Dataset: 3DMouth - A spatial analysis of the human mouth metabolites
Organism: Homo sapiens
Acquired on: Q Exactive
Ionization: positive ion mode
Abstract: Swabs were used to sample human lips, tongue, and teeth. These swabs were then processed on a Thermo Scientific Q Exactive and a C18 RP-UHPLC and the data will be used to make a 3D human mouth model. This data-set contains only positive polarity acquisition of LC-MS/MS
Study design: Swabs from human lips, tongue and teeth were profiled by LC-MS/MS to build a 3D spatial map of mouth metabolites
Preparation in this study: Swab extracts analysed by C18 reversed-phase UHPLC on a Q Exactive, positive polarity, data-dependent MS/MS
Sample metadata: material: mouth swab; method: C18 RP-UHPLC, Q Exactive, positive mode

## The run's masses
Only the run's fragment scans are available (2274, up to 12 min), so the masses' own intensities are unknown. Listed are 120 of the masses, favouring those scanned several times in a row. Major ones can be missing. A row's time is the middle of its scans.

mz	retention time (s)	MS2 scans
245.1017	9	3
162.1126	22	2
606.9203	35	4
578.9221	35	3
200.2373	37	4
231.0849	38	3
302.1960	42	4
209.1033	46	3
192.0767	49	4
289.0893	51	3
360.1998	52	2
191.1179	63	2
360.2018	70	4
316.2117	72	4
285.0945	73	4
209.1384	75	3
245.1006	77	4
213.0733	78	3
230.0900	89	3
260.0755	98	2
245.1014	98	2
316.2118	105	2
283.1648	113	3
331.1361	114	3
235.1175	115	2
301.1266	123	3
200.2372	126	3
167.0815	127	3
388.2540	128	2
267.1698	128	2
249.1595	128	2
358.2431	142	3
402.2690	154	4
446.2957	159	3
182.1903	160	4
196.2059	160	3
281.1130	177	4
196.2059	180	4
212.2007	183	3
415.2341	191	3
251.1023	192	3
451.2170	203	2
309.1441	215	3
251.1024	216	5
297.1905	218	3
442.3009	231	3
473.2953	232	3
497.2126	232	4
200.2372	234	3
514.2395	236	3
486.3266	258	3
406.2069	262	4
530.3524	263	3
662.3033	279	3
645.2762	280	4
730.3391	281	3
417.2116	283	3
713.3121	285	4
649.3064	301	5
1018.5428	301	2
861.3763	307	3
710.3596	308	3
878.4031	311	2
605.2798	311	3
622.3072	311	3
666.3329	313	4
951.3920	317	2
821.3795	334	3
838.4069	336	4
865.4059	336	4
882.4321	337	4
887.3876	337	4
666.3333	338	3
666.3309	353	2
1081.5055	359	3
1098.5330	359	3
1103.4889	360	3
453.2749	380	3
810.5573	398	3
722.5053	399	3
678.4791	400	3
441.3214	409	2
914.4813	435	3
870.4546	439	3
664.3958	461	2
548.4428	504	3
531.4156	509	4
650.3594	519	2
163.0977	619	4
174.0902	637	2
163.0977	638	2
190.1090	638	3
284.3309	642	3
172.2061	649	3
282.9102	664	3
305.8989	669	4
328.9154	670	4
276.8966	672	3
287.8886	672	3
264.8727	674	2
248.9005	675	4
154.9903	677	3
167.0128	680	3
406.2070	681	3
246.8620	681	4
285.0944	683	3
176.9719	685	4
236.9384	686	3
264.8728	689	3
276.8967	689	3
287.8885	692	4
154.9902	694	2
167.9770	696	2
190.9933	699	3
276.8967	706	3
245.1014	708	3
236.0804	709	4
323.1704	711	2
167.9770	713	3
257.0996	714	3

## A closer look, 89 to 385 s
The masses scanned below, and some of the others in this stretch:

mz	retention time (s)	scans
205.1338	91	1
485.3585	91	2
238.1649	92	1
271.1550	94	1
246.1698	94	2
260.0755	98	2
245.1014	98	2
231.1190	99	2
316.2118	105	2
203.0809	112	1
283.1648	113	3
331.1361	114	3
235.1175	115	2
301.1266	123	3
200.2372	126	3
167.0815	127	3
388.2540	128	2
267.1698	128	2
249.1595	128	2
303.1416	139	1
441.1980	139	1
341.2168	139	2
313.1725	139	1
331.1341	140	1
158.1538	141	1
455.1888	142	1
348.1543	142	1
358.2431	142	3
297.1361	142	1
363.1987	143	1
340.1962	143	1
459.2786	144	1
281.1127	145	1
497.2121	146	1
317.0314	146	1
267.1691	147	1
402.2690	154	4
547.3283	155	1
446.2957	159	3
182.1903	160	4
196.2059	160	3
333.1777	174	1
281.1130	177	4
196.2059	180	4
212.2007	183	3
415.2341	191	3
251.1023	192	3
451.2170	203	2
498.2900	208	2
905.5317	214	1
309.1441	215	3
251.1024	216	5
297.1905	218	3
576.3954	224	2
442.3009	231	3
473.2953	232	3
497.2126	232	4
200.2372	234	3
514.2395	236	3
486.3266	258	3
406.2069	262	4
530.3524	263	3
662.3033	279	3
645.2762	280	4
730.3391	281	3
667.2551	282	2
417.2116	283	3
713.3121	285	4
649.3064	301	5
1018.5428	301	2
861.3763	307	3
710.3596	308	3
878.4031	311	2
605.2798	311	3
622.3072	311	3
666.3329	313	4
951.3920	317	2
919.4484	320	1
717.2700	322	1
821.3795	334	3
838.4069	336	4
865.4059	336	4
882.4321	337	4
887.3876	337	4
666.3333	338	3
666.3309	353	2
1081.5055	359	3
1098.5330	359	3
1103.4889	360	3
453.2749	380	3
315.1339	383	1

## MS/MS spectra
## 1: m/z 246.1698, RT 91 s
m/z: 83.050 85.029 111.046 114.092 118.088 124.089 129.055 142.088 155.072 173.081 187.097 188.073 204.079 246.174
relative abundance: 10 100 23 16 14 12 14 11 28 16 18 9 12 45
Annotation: The ion is C12H24NO4+.
Peak assignments:
  83.050 C5H7O+
  85.029 C4H5O2+
  114.092 C6H12NO+
  129.055 C6H9O3+
  173.081 C8H13O4+ loss of C4H11N
  187.097 C9H15O4+ loss of C3H9N

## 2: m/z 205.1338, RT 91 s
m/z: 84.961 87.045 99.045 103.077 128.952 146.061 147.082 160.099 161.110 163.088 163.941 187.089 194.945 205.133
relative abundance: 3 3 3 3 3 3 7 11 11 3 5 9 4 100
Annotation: The ion is C12H17N2O+. A better scan would help confirm this.

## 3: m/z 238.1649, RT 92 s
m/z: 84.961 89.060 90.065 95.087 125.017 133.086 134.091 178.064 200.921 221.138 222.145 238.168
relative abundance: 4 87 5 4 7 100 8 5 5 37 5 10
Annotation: [M+NH4]+ of C10H20O5; best candidate, uncertain: 15-Crown-5, C1COCCOCCOCCOCCO1. Class: Organooxygen compounds.
Structure candidates, most likely first:
  15-Crown-5, C1COCCOCCOCCOCCO1 as [M+NH4]+ (0.59)
  2-[2-[2-[2-(2-aminoethoxy)ethoxy]ethoxy]ethoxy]ethanol, NCCOCCOCCOCCOCCO as [M+H]+ (0.05)
  other (0.36)
Peak assignments:
  89.060 C4H9O2+
  221.138 C10H21O5+ loss of NH3

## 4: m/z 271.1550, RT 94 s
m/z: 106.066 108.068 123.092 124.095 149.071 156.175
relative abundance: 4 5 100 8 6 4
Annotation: Ion formula probably C15H19N4O+.
Structure candidates for C15H18N4O [M+H]+, most likely first:
  1,3-bis(5-amino-2-methylphenyl)urea, Cc1ccc(N)cc1NC(=O)Nc1cc(N)ccc1C (0.45)
  1,3-bis(3-amino-4-methylphenyl)urea, Cc1ccc(NC(=O)Nc2ccc(C)c(N)c2)cc1N (0.05)
  1,3-bis(3-amino-2-methylphenyl)urea, Cc1c(N)cccc1NC(=O)Nc1cccc(N)c1C (0.03)
  other (0.47)
Peak assignments:
  106.066 C7H8N+
  123.092 C7H11N2+
  149.071 C8H9N2O+

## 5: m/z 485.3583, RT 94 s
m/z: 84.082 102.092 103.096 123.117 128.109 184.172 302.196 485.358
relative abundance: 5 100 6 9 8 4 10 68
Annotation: Likely CC1(C)CC(OC(=O)CCC(=O)OC2CC(C)(C)N(CCO)C(C)(C)C2)CC(C)(C)N1CCO (C26H48N2O6, [M+H]+).
Structure candidates for C26H48N2O6 [M+H]+, most likely first:
  CC1(C)CC(OC(=O)CCC(=O)OC2CC(C)(C)N(CCO)C(C)(C)C2)CC(C)(C)N1CCO (0.72)
  CCON1C(C)(C)CC(OC(=O)CCC(=O)OC2CC(C)(C)N(OCC)C(C)(C)C2)CC1(C)C (0.04)
  other (0.24)
Peak assignments:
  84.082 C5H10N+ tetrahydropyridinium (piperidine type)
  102.092 C5H12NO+
  123.117 C9H15+
  302.196 C15H28NO5+
  485.358 precursor

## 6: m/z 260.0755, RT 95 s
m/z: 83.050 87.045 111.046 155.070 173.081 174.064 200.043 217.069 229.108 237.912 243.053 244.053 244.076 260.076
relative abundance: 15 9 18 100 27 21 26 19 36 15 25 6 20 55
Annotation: C9H11N5NaO3+; most likely C9H11N5O3 as [M+Na]+. No structure assigned. A better scan would help confirm this.
Peak assignments:
  87.045 C4H7O2+
  173.081 C7H10N4Na+ loss of C2HNO3
  174.064 C7H9N3NaO+ loss of C2H2N2O2
  200.043 C8H7N3NaO2+ loss of CH4N2O
  217.069 C8H10N4NaO2+ loss of HNCO
  260.076 precursor

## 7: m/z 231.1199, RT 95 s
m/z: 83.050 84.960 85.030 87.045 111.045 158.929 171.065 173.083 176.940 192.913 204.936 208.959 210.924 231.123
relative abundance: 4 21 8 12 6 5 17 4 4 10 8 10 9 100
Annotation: No confident match or formula.

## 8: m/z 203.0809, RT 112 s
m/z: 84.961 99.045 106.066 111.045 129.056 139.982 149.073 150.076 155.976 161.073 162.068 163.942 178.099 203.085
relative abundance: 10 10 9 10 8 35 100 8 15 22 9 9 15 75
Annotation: Fragments with one fitting formula: 111.045 C6H7O2+, 106.066 C7H8N+, 99.045 C5H7O2+.

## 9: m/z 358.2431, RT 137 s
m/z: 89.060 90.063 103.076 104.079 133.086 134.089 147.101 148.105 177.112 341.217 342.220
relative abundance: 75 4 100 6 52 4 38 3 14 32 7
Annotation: Likely COCCOCCOCCOCCOCCOCCOCCO (C15H32O8, [M+NH4]+).
Structure candidates for C15H32O8 [M+NH4]+, most likely first:
  COCCOCCOCCOCCOCCOCCOCCO (0.76)
  other (0.24)
Peak assignments:
  89.060 C4H9O2+
  103.076 C5H11O2+
  147.101 C7H15O3+
  177.112 C8H17O4+
  341.217 C15H33O8+ loss of NH3

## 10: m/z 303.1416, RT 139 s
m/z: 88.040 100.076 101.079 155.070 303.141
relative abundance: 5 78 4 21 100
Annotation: The ion is C12H24NaO7+. This ion alone may not settle the call.

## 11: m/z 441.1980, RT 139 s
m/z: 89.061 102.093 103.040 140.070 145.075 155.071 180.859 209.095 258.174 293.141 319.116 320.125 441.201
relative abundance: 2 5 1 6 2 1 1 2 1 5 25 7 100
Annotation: Ion formula probably C23H26N6NaO2+. This ion alone may not settle the call.
Peak assignments:
  140.070 C7H10NO2+
  209.095 C13H14NaO+
  293.141 C17H17N4O+
  319.116 C16H16N4NaO2+
  320.125 C16H17N4NaO2+•
  441.201 precursor

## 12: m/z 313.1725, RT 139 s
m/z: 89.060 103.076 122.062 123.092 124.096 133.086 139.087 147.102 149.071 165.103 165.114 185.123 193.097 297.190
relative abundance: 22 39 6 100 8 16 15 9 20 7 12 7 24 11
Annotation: Fragments with one fitting formula: 123.092 C7H11N2+, 89.060 C4H9O2+. Commonly read as 89.060 (polyethylene glycol unit), though other structures fit.

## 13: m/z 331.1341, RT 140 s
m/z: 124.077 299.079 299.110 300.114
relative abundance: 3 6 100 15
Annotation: Losses from the precursor: CH4O to 299.110. Candidate ion formulas, none certain: C16H25Cl2N2O+ 0.11.

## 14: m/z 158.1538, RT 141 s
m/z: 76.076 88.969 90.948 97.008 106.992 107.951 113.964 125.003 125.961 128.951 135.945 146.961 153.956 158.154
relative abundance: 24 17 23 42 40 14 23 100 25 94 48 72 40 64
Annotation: C9H20NO+; most likely C9H19NO as [M+H]+. No structure assigned. Much of the strong signal is not assigned to this ion.

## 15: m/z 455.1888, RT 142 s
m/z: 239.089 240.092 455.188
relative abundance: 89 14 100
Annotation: Ion formula probably C20H32NaO10+. This ion alone may not settle the call.
Peak assignments:
  239.089 C10H16NaO5+
  455.188 precursor

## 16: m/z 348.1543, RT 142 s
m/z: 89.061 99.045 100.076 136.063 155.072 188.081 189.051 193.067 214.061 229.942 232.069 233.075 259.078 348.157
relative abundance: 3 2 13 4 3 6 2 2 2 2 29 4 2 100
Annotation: Fragments with one fitting formula: 100.076 C5H10NO+, 99.045 C5H7O2+, 89.061 C4H9O2+.

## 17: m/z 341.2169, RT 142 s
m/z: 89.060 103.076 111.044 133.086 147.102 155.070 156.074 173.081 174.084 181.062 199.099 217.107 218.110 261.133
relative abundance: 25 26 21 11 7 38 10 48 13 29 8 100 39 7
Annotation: Ion formula probably C15H33O8+. Much of the strong signal is not assigned to this ion.

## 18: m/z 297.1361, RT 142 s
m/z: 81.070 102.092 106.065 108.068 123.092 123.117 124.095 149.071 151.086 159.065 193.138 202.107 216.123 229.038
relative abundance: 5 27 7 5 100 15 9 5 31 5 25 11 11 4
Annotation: Fragments with one fitting formula: 123.117 C9H15+, 123.092 C7H11N2+, 106.065 C7H8N+. Candidate ion formulas, none certain: C15H22ClN2O2+ 0.11.

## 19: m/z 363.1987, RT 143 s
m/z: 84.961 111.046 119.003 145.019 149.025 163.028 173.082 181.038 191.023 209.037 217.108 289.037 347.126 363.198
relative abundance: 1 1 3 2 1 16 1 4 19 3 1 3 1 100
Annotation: Comes out with scan 9, and together they fit one molecule, C15H32O8, as [M+NH4]+ there and [M+Na]+ here. The ion is then C15H32NaO8+.

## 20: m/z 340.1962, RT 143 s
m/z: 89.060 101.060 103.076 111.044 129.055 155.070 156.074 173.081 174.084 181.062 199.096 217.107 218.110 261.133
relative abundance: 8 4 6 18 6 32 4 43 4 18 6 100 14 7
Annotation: C14H30NO8+; most likely C14H26O8 as [M+NH4]+. No structure assigned. Much of the strong signal is not assigned to this ion.

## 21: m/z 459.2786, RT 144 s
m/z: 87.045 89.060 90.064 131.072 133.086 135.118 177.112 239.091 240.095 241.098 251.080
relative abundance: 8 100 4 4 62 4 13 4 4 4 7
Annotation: Likely decaethylene glycol, OCCOCCOCCOCCOCCOCCOCCOCCOCCOCCO (C20H42O11, [M+H]+).
Structure candidates for C20H42O11 [M+H]+, most likely first:
  decaethylene glycol, OCCOCCOCCOCCOCCOCCOCCOCCOCCOCCO (0.89)
  other (0.11)
Peak assignments:
  87.045 C4H7O2+
  89.060 C4H9O2+
  177.112 C8H17O4+

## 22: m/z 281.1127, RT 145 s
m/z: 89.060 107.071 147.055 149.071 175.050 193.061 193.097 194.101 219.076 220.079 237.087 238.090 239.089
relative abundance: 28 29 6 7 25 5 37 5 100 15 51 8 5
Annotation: Fragments with one fitting formula: 107.071 C4H11O3+, 89.060 C4H9O2+. Commonly read as 89.060 (polyethylene glycol unit), though other structures fit. Candidate ion formulas, none certain: C13H17N2O5+ 0.40.

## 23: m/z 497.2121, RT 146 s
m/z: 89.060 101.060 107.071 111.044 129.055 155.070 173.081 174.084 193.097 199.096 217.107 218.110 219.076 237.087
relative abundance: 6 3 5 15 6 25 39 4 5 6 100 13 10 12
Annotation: Likely magnesium adduct ion: MgC17H37N4O9S+. A better scan would help confirm this.

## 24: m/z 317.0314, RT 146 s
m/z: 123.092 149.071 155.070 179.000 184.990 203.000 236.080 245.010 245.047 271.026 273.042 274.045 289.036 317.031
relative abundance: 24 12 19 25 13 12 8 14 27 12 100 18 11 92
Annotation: Losses from the precursor: CO to 289.036, CO2 to 273.042, CH2O2 to 271.026, C5H8O4 to 184.990.

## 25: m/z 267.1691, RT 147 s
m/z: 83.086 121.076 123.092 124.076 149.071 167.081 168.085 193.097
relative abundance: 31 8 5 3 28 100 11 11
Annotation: Ion formula probably C14H23N2O3+.
Peak assignments:
  83.086 C6H11+
  121.076 C7H9N2+
  123.092 C7H11N2+
  149.071 C8H9N2O+
  167.081 C8H11N2O2+
  193.097 C10H13N2O2+ loss of C4H10O

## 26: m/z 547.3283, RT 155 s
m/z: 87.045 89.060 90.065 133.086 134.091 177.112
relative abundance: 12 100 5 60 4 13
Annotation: Likely dodecaethylene glycol, OCCOCCOCCOCCOCCOCCOCCOCCOCCOCCOCCOCCO (C24H50O13, [M+H]+).
Structure candidates for C24H50O13 [M+H]+, most likely first:
  dodecaethylene glycol, OCCOCCOCCOCCOCCOCCOCCOCCOCCOCCOCCOCCO (0.84)
  other (0.16)
Peak assignments:
  89.060 C4H9O2+
  177.112 C8H17O4+

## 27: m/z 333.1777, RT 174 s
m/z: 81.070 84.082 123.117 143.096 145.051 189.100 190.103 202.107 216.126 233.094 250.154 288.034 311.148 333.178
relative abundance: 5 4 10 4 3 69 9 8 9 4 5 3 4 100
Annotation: C16H26N2NaO4+; most likely C16H26N2O4 as [M+Na]+. No structure assigned. Class: Benzene and substituted derivatives. This ion alone may not settle the call.
Peak assignments:
  81.070 C6H9+
  123.117 C9H15+
  189.100 C9H14N2NaO+
  202.107 C9H16NO4+
  216.126 C13H16N2O+•
  333.178 precursor

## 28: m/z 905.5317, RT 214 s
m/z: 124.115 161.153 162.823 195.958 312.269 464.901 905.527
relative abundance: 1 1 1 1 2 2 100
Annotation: Ion formula probably C40H82NaO20+. This ion alone may not settle the call.

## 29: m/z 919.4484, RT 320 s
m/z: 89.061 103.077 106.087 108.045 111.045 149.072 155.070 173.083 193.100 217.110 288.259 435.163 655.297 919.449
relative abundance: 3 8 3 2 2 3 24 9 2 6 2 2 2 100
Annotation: Fragments with one fitting formula: 111.045 C6H7O2+, 108.045 C6H6NO+, 106.087 C4H12NO2+, 89.061 C4H9O2+.

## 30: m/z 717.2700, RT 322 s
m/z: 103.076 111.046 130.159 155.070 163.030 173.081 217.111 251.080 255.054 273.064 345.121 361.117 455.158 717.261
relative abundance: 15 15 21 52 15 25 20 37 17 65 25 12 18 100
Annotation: Fragments with one fitting formula: 130.159 C8H20N+.

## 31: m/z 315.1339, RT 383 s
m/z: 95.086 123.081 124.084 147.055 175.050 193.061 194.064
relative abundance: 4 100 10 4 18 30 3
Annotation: Ion formula probably C17H19N2O4+.
Peak assignments:
  123.081 C8H11O+
  175.050 C9H7N2O2+
  193.061 C9H9N2O3+

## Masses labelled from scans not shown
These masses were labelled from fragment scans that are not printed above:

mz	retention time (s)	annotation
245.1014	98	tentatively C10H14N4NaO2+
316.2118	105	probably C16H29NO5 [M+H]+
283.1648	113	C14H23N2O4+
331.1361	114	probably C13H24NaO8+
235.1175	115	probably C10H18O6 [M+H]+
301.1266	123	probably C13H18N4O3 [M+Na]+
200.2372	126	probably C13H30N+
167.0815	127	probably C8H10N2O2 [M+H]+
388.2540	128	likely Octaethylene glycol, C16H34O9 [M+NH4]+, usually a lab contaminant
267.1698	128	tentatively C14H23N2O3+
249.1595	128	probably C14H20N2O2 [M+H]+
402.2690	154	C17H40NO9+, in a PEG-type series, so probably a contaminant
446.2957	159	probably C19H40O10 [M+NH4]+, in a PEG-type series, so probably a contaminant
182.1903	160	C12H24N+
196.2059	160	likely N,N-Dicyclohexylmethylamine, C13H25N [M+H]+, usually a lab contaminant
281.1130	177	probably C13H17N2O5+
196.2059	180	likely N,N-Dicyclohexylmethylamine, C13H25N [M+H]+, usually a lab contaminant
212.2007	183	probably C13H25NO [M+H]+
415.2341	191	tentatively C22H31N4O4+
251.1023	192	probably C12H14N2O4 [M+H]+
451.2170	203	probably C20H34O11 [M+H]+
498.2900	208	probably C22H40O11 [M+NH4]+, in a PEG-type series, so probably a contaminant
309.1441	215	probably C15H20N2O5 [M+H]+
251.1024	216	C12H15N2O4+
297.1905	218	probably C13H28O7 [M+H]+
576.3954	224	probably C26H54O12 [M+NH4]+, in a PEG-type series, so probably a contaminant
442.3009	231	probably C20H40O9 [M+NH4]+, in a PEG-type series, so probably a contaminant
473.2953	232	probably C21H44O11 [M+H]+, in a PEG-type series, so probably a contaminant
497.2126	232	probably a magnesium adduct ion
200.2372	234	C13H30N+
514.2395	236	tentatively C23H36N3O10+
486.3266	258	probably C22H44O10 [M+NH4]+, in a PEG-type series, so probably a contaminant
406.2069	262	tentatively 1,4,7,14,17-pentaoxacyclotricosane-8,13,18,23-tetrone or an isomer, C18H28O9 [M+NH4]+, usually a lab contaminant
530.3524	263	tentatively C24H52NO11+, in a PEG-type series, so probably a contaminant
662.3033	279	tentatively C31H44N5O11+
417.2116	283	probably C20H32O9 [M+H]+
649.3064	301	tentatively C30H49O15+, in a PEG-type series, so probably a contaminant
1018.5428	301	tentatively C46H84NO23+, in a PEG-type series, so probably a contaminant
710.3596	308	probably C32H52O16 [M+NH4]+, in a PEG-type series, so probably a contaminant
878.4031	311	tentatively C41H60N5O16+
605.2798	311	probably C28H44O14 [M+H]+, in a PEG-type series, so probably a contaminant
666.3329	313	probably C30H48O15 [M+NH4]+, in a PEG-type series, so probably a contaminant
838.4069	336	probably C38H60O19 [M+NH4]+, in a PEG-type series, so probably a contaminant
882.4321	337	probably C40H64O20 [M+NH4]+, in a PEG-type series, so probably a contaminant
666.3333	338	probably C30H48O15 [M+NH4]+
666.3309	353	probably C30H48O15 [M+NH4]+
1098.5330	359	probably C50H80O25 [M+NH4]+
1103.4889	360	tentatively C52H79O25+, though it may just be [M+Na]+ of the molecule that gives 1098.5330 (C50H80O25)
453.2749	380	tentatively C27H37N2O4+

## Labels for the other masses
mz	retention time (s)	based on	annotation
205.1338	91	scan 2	probably C12H17N2O+
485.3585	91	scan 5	likely CC1(C)CC(OC(=O)CCC(=O)OC2CC(C)(C)N(CCO)C(C)(C)C2)CC(C)(C)N1CCO, C26H48N2O6 [M+H]+, usually a lab contaminant
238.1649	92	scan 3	tentatively 15-Crown-5, C10H20O5 [M+NH4]+, usually a lab contaminant
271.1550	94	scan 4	tentatively C15H19N4O+
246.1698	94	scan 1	C12H24NO4+
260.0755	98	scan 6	probably C9H11N5O3 [M+Na]+
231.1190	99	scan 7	not assigned
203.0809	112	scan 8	not assigned
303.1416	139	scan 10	probably C12H24NaO7+
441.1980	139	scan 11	tentatively C23H26N6NaO2+
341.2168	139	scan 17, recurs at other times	tentatively C15H33O8+ (the spectrum may be mixed) (perhaps background, or a peak's tail)
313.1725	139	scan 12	not assigned
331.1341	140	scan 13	not assigned
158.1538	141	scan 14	probably C9H19NO [M+H]+ (the spectrum may be mixed)
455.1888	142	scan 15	tentatively C20H32NaO10+
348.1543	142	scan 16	not assigned
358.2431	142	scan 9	likely COCCOCCOCCOCCOCCOCCOCCO, C15H32O8 [M+NH4]+, usually a lab contaminant
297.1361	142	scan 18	not assigned
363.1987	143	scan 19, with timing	probably [M+Na]+ of the molecule that gives 358.2431 (likely COCCOCCOCCOCCOCCOCCOCCO), usually a lab contaminant
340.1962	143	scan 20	probably C14H26O8 [M+NH4]+ (the spectrum may be mixed)
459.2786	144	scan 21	likely decaethylene glycol, C20H42O11 [M+H]+, usually a lab contaminant
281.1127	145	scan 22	not assigned
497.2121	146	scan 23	probably a magnesium adduct ion
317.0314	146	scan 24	not assigned
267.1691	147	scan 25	tentatively C14H23N2O3+
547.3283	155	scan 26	likely dodecaethylene glycol, C24H50O13 [M+H]+, usually a lab contaminant
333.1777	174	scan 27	probably C16H26N2O4 [M+Na]+
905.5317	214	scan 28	tentatively C40H82NaO20+
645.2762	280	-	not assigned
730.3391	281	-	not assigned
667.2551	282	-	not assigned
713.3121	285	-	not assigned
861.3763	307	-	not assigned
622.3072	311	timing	probably [M+NH4]+ of the molecule that gives 605.2798 (C28H44O14), in a PEG-type series, so probably a contaminant
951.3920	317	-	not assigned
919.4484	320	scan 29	not assigned
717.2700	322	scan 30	not assigned
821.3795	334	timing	probably [M+H]+ of the molecule that gives 838.4069 (C38H60O19), in a PEG-type series, so probably a contaminant
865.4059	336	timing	probably [M+H]+ of the molecule that gives 882.4321 (C40H64O20), in a PEG-type series, so probably a contaminant
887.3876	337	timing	probably [M+Na]+ of the molecule that gives 882.4321 (C40H64O20), in a PEG-type series, so probably a contaminant
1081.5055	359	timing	probably [M+H]+ of the molecule that gives 1098.5330 (C50H80O25)
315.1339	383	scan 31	tentatively C17H19N2O4+

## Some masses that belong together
- At 142 s, 2 masses probably come from one molecule, likely COCCOCCOCCOCCOCCOCCOCCO (C15H32O8), usually a lab contaminant: 358.2431 [M+NH4]+ and 363.1987 [M+Na]+.
- At 311 s, 2 masses probably come from one molecule, C28H44O14, in a PEG-type series, so probably a contaminant: 605.2798 [M+H]+ and 622.3072 [M+NH4]+.
- At 336 s, 2 masses probably come from one molecule, C38H60O19, in a PEG-type series, so probably a contaminant: 838.4069 [M+NH4]+ and 821.3795 [M+H]+.
- At 337 s, 3 masses probably come from one molecule, C40H64O20, in a PEG-type series, so probably a contaminant: 882.4321 [M+NH4]+, 865.4059 [M+H]+ and 887.3876 [M+Na]+.
- At 359 s, 2 masses probably come from one molecule, C50H80O25: 1098.5330 [M+NH4]+ and 1081.5055 [M+H]+.